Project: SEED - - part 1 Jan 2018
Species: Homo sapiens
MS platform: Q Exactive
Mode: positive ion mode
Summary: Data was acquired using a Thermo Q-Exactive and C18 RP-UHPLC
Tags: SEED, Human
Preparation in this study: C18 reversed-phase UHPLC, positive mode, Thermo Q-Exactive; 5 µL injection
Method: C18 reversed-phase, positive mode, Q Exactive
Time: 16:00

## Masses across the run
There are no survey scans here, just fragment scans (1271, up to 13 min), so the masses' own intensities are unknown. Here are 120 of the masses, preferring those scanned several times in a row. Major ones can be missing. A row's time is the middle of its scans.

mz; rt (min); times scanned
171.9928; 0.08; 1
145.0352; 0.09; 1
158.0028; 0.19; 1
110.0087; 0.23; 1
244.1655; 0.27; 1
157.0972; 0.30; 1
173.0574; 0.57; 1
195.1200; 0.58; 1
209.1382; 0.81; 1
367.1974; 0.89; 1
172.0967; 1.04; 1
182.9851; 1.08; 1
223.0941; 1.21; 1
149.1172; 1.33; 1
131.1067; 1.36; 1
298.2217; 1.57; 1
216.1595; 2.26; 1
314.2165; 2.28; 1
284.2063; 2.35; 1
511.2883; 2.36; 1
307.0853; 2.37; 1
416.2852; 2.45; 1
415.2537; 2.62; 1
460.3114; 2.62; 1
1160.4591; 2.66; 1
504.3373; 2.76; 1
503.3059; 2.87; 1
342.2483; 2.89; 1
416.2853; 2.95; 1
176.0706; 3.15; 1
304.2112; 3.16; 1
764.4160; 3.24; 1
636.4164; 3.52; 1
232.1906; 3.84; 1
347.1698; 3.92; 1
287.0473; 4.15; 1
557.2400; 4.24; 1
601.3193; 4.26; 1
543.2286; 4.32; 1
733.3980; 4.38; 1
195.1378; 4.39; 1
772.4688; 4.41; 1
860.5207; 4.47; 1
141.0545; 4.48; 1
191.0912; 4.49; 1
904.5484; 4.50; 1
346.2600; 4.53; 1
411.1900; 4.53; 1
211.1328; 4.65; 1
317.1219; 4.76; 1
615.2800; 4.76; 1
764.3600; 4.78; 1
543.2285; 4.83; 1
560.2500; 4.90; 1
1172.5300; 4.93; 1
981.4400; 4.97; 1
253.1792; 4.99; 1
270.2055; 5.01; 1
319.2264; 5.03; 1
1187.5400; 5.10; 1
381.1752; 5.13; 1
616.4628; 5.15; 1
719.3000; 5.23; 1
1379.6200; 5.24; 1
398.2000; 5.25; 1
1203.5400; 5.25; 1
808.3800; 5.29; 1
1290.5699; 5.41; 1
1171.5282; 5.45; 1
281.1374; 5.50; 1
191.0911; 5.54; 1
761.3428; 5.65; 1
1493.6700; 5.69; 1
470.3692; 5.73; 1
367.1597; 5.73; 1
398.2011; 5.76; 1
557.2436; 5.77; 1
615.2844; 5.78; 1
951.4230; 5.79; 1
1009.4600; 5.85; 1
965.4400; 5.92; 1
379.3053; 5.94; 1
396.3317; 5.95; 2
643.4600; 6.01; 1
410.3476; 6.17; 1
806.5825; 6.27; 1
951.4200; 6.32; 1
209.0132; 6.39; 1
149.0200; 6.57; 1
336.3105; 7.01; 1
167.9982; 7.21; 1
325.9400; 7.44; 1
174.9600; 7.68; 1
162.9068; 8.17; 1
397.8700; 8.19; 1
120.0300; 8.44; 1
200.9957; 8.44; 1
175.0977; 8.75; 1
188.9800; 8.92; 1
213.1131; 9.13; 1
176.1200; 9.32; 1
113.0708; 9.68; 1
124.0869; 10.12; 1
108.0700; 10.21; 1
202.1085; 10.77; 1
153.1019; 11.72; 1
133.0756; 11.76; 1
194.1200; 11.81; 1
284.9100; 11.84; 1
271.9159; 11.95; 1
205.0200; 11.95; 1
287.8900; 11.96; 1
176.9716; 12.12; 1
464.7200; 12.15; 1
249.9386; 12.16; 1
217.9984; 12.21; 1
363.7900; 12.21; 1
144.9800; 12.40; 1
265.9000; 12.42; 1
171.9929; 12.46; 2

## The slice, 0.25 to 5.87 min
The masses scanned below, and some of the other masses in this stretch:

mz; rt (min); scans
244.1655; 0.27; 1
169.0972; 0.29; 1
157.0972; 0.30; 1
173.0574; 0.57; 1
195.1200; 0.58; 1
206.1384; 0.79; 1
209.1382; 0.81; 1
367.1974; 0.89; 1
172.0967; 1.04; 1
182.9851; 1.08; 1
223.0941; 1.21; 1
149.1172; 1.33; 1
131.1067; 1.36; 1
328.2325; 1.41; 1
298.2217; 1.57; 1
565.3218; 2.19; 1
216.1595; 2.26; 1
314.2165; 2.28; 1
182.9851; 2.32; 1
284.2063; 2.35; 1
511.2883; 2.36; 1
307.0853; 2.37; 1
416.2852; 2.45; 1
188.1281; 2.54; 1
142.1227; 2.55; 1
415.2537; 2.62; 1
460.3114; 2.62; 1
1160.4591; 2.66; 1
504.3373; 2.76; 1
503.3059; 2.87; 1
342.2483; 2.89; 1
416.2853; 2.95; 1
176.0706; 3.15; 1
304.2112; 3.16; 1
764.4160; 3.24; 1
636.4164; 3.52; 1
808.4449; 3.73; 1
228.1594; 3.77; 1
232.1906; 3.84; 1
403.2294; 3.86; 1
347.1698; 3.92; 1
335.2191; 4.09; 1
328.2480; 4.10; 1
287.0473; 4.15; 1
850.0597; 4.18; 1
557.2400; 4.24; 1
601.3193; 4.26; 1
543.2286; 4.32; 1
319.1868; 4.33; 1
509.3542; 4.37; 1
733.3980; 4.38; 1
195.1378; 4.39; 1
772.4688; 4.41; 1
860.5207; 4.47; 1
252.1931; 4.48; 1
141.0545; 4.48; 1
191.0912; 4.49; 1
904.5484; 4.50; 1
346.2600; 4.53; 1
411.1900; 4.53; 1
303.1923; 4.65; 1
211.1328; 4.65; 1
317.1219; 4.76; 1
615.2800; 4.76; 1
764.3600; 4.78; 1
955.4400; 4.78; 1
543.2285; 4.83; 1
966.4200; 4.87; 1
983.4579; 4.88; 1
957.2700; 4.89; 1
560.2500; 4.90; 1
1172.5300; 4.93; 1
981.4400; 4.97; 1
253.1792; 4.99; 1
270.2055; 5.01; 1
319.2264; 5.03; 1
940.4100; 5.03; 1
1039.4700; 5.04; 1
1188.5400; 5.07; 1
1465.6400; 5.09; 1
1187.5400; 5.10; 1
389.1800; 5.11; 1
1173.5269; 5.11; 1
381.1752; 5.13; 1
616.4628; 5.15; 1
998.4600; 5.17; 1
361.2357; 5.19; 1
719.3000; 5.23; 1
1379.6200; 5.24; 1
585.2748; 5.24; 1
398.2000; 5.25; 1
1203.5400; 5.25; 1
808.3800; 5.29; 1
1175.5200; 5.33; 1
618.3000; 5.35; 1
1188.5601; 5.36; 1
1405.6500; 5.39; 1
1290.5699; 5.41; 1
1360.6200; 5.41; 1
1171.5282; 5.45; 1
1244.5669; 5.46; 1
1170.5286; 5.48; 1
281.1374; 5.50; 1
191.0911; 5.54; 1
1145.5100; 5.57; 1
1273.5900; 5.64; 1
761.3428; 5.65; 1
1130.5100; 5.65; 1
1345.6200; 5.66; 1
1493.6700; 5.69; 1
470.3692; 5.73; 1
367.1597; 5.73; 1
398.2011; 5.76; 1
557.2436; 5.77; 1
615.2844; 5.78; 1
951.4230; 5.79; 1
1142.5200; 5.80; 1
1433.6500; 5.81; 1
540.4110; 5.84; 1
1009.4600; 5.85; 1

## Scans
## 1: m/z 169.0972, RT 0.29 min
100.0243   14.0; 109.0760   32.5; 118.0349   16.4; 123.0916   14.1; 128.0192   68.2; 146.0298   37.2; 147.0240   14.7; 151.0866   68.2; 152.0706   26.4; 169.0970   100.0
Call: The ion is C8H13N2O2+.

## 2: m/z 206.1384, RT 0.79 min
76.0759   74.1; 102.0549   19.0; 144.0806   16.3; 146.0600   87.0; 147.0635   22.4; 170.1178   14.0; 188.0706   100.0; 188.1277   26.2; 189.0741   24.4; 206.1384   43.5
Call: The ion is C9H20NO4+. Much of the strong signal is not assigned to this ion.

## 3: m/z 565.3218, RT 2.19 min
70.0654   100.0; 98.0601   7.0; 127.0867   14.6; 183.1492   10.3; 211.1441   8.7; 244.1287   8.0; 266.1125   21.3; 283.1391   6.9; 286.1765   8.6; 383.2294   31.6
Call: Low-mass fragments fit 127.0867 C6H11N2O+, 98.0601 C5H8NO+, 70.0654 C4H8N+. Commonly read as 70.0654 (proline immonium), though other structures fit. Formula candidates: C28H45N4O8+ 0.12. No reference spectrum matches.

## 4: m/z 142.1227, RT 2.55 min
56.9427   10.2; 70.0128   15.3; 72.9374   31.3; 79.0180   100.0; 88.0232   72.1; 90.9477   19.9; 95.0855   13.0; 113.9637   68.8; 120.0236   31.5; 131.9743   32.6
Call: Tentative composition C8H16NO+. Possibly formed in the source. Much of the strong signal is not assigned to this ion.

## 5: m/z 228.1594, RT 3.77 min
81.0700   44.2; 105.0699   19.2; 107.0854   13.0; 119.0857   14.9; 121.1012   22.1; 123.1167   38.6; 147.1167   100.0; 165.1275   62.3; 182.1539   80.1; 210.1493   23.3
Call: A weak lead: FA 12:2;O2 amide, C12H21NO3, [M+H]+.
Assigned peaks: 210.1493: C12H20NO2+ (loss of H2O); 182.1539: C11H20NO+ (loss of CH2O2); 165.1275: C11H17O+ (loss of CH5NO2); 147.1167: C11H15+; 123.1167: C9H15+; 121.1012: C9H13+; 119.0857: C9H11+; 107.0854: C8H11+; 105.0699: C8H9+; 81.0700: C6H9+

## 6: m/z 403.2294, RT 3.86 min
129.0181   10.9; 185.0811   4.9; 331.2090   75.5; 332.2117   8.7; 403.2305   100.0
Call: Tentative composition C18H36NaO8+.
Assigned peaks: 403.2305: C18H36NaO8+ (precursor); 331.2090: C15H32NaO6+ (loss of C3H4O2); 185.0811: C9H13O4+; 129.0181: C5H5O4+

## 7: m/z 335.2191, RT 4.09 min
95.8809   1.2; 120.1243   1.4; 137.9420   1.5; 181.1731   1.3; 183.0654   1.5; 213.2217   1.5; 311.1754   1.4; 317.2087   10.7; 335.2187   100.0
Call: Tentative composition C18H32NaO4+.
Assigned peaks: 335.2187: C18H32NaO4+ (precursor); 317.2087: C18H30NaO3+ (loss of H2O); 213.2217: C14H29O+

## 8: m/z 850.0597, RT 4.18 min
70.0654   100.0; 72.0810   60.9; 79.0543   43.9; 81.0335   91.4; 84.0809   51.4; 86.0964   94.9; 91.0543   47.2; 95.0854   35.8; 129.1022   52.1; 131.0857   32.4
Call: Low-mass fragments fit 131.0857 C10H11+, 129.1022 C6H13N2O+, 95.0854 C7H11+, 91.0543 C7H7+, 86.0964 C5H12N+, 84.0809 C5H10N+, 81.0335 C5H5O+, 79.0543 C6H7+, 72.0810 C4H10N+, 70.0654 C4H8N+. Commonly read as 91.0543 (benzyl or tropylium), 86.0964 (leucine or isoleucine immonium), 84.0809 (lysine or pipecolate immonium), though other structures fit. No confident formula. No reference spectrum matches.

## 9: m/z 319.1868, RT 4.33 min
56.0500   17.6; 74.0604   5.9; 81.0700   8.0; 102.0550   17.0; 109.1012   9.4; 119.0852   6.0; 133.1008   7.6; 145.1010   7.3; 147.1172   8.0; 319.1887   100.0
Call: Low-mass fragments fit 147.1172 C11H15+, 133.1008 C10H13+, 119.0852 C9H11+, 109.1012 C8H13+, 102.0550 C4H8NO2+, 81.0700 C6H9+, 74.0604 C3H8NO+, 56.0500 C3H6N+. Formula candidates: C14H27N2O6+ 0.36. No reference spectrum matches.

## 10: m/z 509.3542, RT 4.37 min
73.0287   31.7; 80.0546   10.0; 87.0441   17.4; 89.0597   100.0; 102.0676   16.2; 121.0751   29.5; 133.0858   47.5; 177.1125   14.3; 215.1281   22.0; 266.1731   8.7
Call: Likely formula C13H25NO3 ([2M+Na]+, ion C26H50N2NaO6+). This ion alone may not settle the call.
Assigned peaks: 266.1731: C13H25NNaO3+; 215.1281: C11H19O4+; 121.0751: C7H9N2+; 87.0441: C4H7O2+; 73.0287: C3H5O2+

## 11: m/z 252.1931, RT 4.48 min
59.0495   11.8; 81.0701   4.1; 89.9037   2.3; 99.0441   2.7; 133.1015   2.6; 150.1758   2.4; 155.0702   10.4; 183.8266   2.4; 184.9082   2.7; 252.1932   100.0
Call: The ion is C13H27NNaO2+. This ion alone may not settle the call.

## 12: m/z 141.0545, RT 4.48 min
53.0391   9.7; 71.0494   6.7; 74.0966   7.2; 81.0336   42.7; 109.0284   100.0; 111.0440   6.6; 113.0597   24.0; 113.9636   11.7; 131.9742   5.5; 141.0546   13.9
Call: Likely formula C7H8O3 ([M+H]+, ion C7H9O3+).
Assigned peaks: 141.0546: C7H9O3+ (precursor); 113.0597: C6H9O2+ (loss of CO); 111.0440: C6H7O2+ (loss of CH2O); 109.0284: C6H5O2+ (loss of CH4O); 81.0336: C5H5O+ (loss of C2H4O2); 71.0494: C4H7O+ (loss of C3H2O2); 53.0391: C4H5+ (loss of C3H4O3)

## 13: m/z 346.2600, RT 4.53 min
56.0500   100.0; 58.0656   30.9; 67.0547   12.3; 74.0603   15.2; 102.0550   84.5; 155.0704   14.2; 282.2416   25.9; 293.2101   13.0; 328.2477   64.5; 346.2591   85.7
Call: Likely formula C18H35NO5 ([M+H]+, ion C18H36NO5+).
Assigned peaks: 346.2591: C18H36NO5+ (precursor); 328.2477: C18H34NO4+ (loss of H2O); 293.2101: C18H29O3+ (loss of 2 H2O + NH3); 155.0704: C8H11O3+; 102.0550: C4H8NO2+; 74.0603: C3H8NO+; 67.0547: C5H7+; 58.0656: C3H8N+; 56.0500: C3H6N+

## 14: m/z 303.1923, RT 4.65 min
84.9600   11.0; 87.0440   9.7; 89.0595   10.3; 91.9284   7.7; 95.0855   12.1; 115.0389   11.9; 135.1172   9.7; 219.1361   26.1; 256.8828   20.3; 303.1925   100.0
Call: Low-mass fragments fit 135.1172 C10H15+, 115.0389 C5H7O3+, 95.0855 C7H11+, 89.0595 C4H9O2+, 87.0440 C4H7O2+. Commonly read as 89.0595 (polyethylene glycol unit), though other structures fit. No confident formula. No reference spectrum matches.

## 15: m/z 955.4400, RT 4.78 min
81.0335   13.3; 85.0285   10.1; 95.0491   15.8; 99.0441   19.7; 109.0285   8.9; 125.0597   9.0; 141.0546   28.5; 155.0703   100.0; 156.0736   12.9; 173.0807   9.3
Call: Low-mass fragments fit 155.0703 C8H11O3+, 141.0546 C7H9O3+, 125.0597 C7H9O2+, 109.0285 C6H5O2+, 99.0441 C5H7O2+, 95.0491 C6H7O+, 85.0285 C4H5O2+, 81.0335 C5H5O+. No confident formula. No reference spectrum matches.

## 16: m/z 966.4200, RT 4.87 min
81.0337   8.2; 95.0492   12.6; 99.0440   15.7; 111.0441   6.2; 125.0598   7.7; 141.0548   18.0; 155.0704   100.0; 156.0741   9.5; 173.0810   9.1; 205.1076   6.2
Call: Low-mass fragments fit 173.0810 C8H13O4+, 155.0704 C8H11O3+, 141.0548 C7H9O3+, 125.0598 C7H9O2+, 111.0441 C6H7O2+, 99.0440 C5H7O2+, 95.0492 C6H7O+, 81.0337 C5H5O+. No confident formula. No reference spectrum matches.

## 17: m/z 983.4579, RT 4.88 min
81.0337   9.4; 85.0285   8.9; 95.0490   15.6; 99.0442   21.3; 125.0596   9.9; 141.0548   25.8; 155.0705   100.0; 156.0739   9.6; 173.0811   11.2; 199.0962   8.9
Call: Low-mass fragments fit 155.0705 C8H11O3+, 141.0548 C7H9O3+, 125.0596 C7H9O2+, 99.0442 C5H7O2+, 95.0490 C6H7O+, 85.0285 C4H5O2+, 81.0337 C5H5O+. No confident formula. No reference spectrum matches.

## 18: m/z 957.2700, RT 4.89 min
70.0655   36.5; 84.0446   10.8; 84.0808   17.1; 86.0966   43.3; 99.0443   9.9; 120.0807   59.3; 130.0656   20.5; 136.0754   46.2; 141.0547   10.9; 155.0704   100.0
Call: Low-mass fragments fit 155.0704 C8H11O3+, 141.0547 C7H9O3+, 136.0754 C8H10NO+, 130.0656 C9H8N+, 120.0807 C8H10N+, 99.0443 C5H7O2+, 86.0966 C5H12N+, 84.0808 C5H10N+, 84.0446 C4H6NO+, 70.0655 C4H8N+. Commonly read as 136.0754 (tyrosine immonium), 130.0656 (indole methylene), 120.0807 (phenylalanine immonium), though other structures fit. No confident formula. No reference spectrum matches.

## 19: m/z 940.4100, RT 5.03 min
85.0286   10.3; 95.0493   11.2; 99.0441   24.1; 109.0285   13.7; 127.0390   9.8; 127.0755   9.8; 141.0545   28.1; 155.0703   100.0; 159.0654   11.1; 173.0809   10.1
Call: Low-mass fragments fit 173.0809 C8H13O4+, 159.0654 C7H11O4+, 155.0703 C8H11O3+, 141.0545 C7H9O3+, 127.0755 C7H11O2+, 127.0390 C6H7O3+, 109.0285 C6H5O2+, 99.0441 C5H7O2+, 95.0493 C6H7O+, 85.0286 C4H5O2+. No confident formula. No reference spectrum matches.

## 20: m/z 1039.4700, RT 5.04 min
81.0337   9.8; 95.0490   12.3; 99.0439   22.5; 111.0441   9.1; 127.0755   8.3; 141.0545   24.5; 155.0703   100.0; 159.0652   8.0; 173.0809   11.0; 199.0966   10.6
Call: Low-mass fragments fit 173.0809 C8H13O4+, 159.0652 C7H11O4+, 155.0703 C8H11O3+, 141.0545 C7H9O3+, 127.0755 C7H11O2+, 111.0441 C6H7O2+, 99.0439 C5H7O2+, 95.0490 C6H7O+, 81.0337 C5H5O+. No confident formula. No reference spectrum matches.

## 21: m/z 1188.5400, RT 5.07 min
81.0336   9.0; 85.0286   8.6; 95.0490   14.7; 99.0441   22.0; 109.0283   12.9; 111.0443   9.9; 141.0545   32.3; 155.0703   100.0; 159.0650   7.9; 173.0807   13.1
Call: Low-mass fragments fit 155.0703 C8H11O3+, 141.0545 C7H9O3+, 111.0443 C6H7O2+, 109.0283 C6H5O2+, 99.0441 C5H7O2+, 95.0490 C6H7O+, 85.0286 C4H5O2+, 81.0336 C5H5O+. No confident formula. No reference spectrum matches.

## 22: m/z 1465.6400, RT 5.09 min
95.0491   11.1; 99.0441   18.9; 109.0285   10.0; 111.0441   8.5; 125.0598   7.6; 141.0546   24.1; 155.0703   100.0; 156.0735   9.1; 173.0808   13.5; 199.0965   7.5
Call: Low-mass fragments fit 155.0703 C8H11O3+, 141.0546 C7H9O3+, 125.0598 C7H9O2+, 111.0441 C6H7O2+, 109.0285 C6H5O2+, 99.0441 C5H7O2+, 95.0491 C6H7O+. No confident formula. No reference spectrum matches.

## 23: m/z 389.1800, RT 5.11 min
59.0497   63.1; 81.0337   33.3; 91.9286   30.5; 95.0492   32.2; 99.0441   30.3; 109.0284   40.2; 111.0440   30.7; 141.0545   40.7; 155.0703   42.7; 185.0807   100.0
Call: Tentative composition C18H29O9+. The call may need more than this one scan.
Possible structures for C18H28O9 [M+H]+ (probability): 1,4,7,14,17-pentaoxacyclotricosane-8,13,18,23-tetrone, O=C1CCCCC(=O)OCCOC(=O)CCCCC(=O)OCCOCCO1: 0.12; other: 0.88
Assigned peaks: 185.0807: C9H13O4+; 155.0703: C8H11O3+; 141.0545: C7H9O3+; 111.0440: C6H7O2+; 109.0284: C6H5O2+; 99.0441: C5H7O2+; 95.0492: C6H7O+; 81.0337: C5H5O+; 59.0497: C3H7O+

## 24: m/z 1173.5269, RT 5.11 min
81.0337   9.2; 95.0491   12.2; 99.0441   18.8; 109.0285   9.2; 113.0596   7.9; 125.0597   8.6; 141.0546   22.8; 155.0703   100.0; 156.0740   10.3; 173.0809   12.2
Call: Low-mass fragments fit 173.0809 C8H13O4+, 155.0703 C8H11O3+, 141.0546 C7H9O3+, 125.0597 C7H9O2+, 113.0596 C6H9O2+, 109.0285 C6H5O2+, 99.0441 C5H7O2+, 95.0491 C6H7O+, 81.0337 C5H5O+. No confident formula. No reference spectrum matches.

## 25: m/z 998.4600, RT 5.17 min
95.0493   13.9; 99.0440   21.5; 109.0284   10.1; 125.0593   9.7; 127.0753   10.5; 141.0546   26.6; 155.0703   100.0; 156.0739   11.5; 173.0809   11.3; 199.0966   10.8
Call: Low-mass fragments fit 173.0809 C8H13O4+, 155.0703 C8H11O3+, 141.0546 C7H9O3+, 127.0753 C7H11O2+, 125.0593 C7H9O2+, 109.0284 C6H5O2+, 99.0440 C5H7O2+, 95.0493 C6H7O+. No confident formula. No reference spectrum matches.

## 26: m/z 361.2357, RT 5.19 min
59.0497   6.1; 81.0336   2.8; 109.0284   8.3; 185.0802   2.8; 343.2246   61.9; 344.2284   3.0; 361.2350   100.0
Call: Likely formula C20H34O4 ([M+Na]+, ion C20H34NaO4+). A better scan would help confirm this.
Assigned peaks: 361.2350: C20H34NaO4+ (precursor); 343.2246: C20H32NaO3+ (loss of H2O); 185.0802: C9H13O4+; 109.0284: C6H5O2+; 81.0336: C5H5O+; 59.0497: C3H7O+

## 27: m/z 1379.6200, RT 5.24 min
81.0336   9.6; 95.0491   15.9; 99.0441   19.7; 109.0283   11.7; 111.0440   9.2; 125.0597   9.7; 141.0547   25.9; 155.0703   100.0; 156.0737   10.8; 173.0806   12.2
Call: Low-mass fragments fit 155.0703 C8H11O3+, 141.0547 C7H9O3+, 125.0597 C7H9O2+, 111.0440 C6H7O2+, 109.0283 C6H5O2+, 99.0441 C5H7O2+, 95.0491 C6H7O+, 81.0336 C5H5O+. No confident formula. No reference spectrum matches.

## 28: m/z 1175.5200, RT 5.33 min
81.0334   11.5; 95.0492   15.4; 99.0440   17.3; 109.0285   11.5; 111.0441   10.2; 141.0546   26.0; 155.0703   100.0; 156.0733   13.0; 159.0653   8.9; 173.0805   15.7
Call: Low-mass fragments fit 159.0653 C7H11O4+, 155.0703 C8H11O3+, 141.0546 C7H9O3+, 111.0441 C6H7O2+, 109.0285 C6H5O2+, 99.0440 C5H7O2+, 95.0492 C6H7O+, 81.0334 C5H5O+. No confident formula. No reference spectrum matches.

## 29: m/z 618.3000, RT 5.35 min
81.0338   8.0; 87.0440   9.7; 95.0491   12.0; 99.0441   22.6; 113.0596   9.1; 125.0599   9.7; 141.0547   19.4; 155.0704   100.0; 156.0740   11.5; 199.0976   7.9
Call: Low-mass fragments fit 155.0704 C8H11O3+, 141.0547 C7H9O3+, 125.0599 C7H9O2+, 113.0596 C6H9O2+, 99.0441 C5H7O2+, 95.0491 C6H7O+, 87.0440 C4H7O2+, 81.0338 C5H5O+. No confident formula. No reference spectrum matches.

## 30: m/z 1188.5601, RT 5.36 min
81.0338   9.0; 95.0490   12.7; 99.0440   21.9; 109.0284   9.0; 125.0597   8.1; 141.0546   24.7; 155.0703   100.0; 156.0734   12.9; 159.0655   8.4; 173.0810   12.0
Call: Low-mass fragments fit 173.0810 C8H13O4+, 159.0655 C7H11O4+, 155.0703 C8H11O3+, 141.0546 C7H9O3+, 125.0597 C7H9O2+, 109.0284 C6H5O2+, 99.0440 C5H7O2+, 95.0490 C6H7O+, 81.0338 C5H5O+. No confident formula. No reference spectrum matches.

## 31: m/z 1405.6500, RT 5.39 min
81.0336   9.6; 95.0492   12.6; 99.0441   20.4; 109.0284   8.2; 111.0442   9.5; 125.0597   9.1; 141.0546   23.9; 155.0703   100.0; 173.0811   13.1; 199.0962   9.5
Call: Low-mass fragments fit 155.0703 C8H11O3+, 141.0546 C7H9O3+, 125.0597 C7H9O2+, 111.0442 C6H7O2+, 109.0284 C6H5O2+, 99.0441 C5H7O2+, 95.0492 C6H7O+, 81.0336 C5H5O+. No confident formula. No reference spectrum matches.

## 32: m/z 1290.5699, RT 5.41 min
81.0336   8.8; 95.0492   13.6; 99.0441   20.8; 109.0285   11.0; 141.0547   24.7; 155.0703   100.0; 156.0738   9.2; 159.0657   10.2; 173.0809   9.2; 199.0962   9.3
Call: Low-mass fragments fit 173.0809 C8H13O4+, 155.0703 C8H11O3+, 141.0547 C7H9O3+, 109.0285 C6H5O2+, 99.0441 C5H7O2+, 95.0492 C6H7O+, 81.0336 C5H5O+. No confident formula. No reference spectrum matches.

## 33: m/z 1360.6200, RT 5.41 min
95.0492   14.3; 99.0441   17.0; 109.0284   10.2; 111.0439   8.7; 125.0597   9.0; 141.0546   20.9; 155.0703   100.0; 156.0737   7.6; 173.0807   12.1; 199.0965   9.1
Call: Low-mass fragments fit 155.0703 C8H11O3+, 141.0546 C7H9O3+, 125.0597 C7H9O2+, 111.0439 C6H7O2+, 109.0284 C6H5O2+, 99.0441 C5H7O2+, 95.0492 C6H7O+. No confident formula. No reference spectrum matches.

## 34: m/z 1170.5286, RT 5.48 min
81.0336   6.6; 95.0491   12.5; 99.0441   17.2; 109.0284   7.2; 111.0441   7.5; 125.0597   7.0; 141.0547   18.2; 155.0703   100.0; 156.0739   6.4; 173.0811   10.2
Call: Low-mass fragments fit 173.0811 C8H13O4+, 155.0703 C8H11O3+, 141.0547 C7H9O3+, 125.0597 C7H9O2+, 111.0441 C6H7O2+, 109.0284 C6H5O2+, 99.0441 C5H7O2+, 95.0491 C6H7O+, 81.0336 C5H5O+. No confident formula. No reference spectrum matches.

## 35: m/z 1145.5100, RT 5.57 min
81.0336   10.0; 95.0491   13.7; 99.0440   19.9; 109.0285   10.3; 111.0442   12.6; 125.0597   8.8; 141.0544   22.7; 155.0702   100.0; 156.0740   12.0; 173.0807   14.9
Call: Low-mass fragments fit 155.0702 C8H11O3+, 141.0544 C7H9O3+, 125.0597 C7H9O2+, 111.0442 C6H7O2+, 109.0285 C6H5O2+, 99.0440 C5H7O2+, 95.0491 C6H7O+, 81.0336 C5H5O+. No confident formula. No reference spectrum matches.

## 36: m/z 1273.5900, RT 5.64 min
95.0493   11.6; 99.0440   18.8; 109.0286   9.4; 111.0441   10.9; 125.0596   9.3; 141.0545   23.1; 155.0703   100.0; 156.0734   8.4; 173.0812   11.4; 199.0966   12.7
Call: Low-mass fragments fit 155.0703 C8H11O3+, 141.0545 C7H9O3+, 125.0596 C7H9O2+, 111.0441 C6H7O2+, 109.0286 C6H5O2+, 99.0440 C5H7O2+, 95.0493 C6H7O+. No confident formula. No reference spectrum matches.

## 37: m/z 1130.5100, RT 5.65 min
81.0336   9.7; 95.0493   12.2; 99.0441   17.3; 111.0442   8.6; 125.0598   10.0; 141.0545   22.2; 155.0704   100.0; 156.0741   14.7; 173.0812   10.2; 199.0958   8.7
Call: Tentative composition C46H84NO30+. This ion alone may not settle the call.
Assigned peaks: 199.0958: C10H15O4+; 173.0812: C8H13O4+; 155.0704: C8H11O3+; 141.0545: C7H9O3+; 125.0598: C7H9O2+; 111.0442: C6H7O2+; 99.0441: C5H7O2+; 95.0493: C6H7O+; 81.0336: C5H5O+

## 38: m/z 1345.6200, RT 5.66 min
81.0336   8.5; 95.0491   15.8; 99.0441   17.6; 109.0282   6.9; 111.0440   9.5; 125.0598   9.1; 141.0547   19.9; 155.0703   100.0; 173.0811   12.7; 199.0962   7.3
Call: Low-mass fragments fit 173.0811 C8H13O4+, 155.0703 C8H11O3+, 141.0547 C7H9O3+, 125.0598 C7H9O2+, 111.0440 C6H7O2+, 109.0282 C6H5O2+, 99.0441 C5H7O2+, 95.0491 C6H7O+, 81.0336 C5H5O+. No confident formula. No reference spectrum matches.

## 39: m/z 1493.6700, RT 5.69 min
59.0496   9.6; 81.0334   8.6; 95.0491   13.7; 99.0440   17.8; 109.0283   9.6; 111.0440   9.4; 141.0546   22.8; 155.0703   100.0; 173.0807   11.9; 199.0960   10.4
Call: Low-mass fragments fit 155.0703 C8H11O3+, 141.0546 C7H9O3+, 111.0440 C6H7O2+, 109.0283 C6H5O2+, 99.0440 C5H7O2+, 95.0491 C6H7O+, 81.0334 C5H5O+, 59.0496 C3H7O+. No confident formula. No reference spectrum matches.

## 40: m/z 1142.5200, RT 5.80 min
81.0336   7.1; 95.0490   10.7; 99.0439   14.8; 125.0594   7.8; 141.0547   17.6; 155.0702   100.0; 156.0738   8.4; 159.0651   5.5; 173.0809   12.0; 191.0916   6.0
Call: Low-mass fragments fit 173.0809 C8H13O4+, 159.0651 C7H11O4+, 155.0702 C8H11O3+, 141.0547 C7H9O3+, 125.0594 C7H9O2+, 99.0439 C5H7O2+, 95.0490 C6H7O+, 81.0336 C5H5O+. No confident formula. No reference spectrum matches.

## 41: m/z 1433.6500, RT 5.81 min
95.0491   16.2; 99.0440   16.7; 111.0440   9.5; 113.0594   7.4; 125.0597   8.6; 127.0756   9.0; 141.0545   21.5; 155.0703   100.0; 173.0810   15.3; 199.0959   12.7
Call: Low-mass fragments fit 173.0810 C8H13O4+, 155.0703 C8H11O3+, 141.0545 C7H9O3+, 127.0756 C7H11O2+, 125.0597 C7H9O2+, 113.0594 C6H9O2+, 111.0440 C6H7O2+, 99.0440 C5H7O2+, 95.0491 C6H7O+. No confident formula. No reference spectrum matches.

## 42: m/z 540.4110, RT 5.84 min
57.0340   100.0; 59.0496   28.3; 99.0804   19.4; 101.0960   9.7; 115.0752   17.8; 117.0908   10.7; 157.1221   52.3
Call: Likely formula C27H54O9 ([M+NH4]+, ion C27H58NO9+). Class: Organooxygen compounds.
Possible structures for C27H54O9 [M+NH4]+ (probability): C=CCOCC(C)OCC(C)OCC(C)OCC(C)OCC(C)OCC(C)OCC(C)OCC(C)O (in silico): 0.19; C=CCOC(C)COC(C)COC(C)COC(C)COC(C)COC(C)COC(C)COC(C)CO (in silico): 0.03; other: 0.78
Assigned peaks: 157.1221: C9H17O2+; 117.0908: C6H13O2+; 115.0752: C6H11O2+; 101.0960: C6H13O+; 99.0804: C6H11O+; 59.0496: C3H7O+; 57.0340: C3H5O+

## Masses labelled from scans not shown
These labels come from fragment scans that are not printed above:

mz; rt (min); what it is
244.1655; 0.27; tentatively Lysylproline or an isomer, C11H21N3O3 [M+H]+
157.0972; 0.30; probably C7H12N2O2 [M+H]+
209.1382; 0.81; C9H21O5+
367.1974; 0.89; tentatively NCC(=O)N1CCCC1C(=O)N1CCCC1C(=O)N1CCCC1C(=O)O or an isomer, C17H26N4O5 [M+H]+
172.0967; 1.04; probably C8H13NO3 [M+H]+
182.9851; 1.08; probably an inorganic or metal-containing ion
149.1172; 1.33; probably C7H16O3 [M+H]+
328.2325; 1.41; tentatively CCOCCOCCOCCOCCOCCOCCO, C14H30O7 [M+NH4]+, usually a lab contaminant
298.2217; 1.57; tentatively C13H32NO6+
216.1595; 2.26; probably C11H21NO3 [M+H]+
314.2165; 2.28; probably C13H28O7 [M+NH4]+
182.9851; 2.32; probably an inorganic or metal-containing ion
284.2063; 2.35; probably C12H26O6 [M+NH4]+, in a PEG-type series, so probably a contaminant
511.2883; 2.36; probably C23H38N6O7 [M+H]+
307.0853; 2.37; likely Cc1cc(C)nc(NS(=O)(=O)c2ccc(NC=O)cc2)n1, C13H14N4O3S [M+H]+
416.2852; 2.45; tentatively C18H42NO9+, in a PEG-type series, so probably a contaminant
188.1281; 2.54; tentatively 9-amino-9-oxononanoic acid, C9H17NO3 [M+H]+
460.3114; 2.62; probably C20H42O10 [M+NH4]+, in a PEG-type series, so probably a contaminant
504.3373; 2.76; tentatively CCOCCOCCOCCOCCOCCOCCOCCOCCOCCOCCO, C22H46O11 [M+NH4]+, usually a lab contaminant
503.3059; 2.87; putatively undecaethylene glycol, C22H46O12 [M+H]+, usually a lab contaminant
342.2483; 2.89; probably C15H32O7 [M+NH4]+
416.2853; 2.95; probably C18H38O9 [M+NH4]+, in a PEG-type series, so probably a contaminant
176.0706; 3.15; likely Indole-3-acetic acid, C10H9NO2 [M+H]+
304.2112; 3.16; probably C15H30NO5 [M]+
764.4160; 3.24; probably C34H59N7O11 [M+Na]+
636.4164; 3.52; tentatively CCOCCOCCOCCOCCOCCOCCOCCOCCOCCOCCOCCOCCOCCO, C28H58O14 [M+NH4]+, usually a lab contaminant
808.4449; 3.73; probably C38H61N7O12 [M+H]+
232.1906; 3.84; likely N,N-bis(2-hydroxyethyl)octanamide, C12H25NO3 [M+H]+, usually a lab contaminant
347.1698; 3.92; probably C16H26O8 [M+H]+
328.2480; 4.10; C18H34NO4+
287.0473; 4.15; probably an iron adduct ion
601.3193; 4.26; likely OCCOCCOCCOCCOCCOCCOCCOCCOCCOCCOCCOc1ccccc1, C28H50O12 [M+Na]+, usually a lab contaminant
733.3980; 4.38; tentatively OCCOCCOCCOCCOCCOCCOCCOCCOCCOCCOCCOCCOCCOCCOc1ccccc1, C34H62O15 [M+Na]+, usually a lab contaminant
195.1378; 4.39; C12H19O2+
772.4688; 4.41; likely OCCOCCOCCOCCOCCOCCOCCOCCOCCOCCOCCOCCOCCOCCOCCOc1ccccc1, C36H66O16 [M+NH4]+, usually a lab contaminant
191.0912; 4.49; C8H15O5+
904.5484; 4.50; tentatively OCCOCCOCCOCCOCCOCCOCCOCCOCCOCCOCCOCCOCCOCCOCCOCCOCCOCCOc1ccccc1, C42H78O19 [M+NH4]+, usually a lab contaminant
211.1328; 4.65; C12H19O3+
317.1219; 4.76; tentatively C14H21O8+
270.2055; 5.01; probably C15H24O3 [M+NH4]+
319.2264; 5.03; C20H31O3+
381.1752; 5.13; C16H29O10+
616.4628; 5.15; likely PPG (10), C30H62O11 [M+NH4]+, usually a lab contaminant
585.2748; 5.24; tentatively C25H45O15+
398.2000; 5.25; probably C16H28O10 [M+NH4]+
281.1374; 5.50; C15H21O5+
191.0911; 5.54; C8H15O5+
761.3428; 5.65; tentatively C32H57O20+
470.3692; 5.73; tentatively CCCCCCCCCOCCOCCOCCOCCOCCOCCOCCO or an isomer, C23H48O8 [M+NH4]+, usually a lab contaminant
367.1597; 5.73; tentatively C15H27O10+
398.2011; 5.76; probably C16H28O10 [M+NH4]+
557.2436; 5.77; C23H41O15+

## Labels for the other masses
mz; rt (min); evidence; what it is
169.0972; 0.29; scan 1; probably C8H13N2O2+
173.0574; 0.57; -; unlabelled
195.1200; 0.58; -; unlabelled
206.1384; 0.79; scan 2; probably C9H20NO4+ (the spectrum may be mixed)
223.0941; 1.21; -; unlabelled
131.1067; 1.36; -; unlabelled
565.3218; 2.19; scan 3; unlabelled
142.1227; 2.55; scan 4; tentatively C8H16NO+ (the spectrum may be mixed)
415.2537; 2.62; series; likely an ethoxylated polymer, one of a series with steps of C2H4O
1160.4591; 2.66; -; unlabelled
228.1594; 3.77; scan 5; tentatively FA 12:2;O2 amide, C12H21NO3 [M+H]+
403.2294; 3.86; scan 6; tentatively C18H36NaO8+
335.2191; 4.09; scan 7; tentatively C18H32NaO4+
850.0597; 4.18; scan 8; unlabelled
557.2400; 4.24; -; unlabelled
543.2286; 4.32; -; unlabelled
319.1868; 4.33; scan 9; unlabelled
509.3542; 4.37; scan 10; probably C13H25NO3 [2M+Na]+
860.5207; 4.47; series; likely an ethoxylated polymer, one of a series with steps of C2H4O
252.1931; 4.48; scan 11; probably C13H27NNaO2+
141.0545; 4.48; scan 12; probably C7H8O3 [M+H]+
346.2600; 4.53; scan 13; probably C18H35NO5 [M+H]+
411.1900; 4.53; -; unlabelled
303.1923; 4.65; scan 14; unlabelled
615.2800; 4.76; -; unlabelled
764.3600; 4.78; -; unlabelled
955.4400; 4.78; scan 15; unlabelled
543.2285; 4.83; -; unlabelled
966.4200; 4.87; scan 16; unlabelled
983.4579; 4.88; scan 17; unlabelled
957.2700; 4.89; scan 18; unlabelled
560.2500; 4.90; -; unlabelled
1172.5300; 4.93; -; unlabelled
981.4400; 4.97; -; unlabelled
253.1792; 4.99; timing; probably [M+H]+ of the molecule that gives 270.2055 (C15H24O3)
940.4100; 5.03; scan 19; unlabelled
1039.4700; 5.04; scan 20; unlabelled
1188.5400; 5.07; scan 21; unlabelled
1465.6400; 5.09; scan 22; unlabelled
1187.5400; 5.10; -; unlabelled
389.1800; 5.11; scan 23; tentatively C18H29O9+
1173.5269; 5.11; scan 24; unlabelled
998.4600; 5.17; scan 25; unlabelled
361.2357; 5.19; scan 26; probably C20H34O4 [M+Na]+
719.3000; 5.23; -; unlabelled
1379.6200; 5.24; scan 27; unlabelled
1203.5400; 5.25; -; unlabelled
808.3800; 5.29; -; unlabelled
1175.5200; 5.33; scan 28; unlabelled
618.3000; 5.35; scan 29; unlabelled
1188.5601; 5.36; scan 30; unlabelled
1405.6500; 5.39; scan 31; unlabelled
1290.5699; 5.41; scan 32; unlabelled
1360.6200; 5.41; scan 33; unlabelled
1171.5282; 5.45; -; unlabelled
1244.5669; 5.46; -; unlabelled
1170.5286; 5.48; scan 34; unlabelled
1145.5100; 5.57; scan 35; unlabelled
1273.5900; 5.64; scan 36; unlabelled
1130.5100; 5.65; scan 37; tentatively C46H84NO30+
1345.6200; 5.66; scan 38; unlabelled
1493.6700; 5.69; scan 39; unlabelled
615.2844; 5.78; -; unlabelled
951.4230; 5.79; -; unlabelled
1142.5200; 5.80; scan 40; unlabelled
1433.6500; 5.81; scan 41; unlabelled
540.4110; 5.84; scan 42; probably C27H54O9 [M+NH4]+
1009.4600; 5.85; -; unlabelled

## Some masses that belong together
- At 5.01 min, 2 masses probably come from one molecule, C15H24O3: 270.2055 [M+NH4]+ and 253.1792 [M+H]+.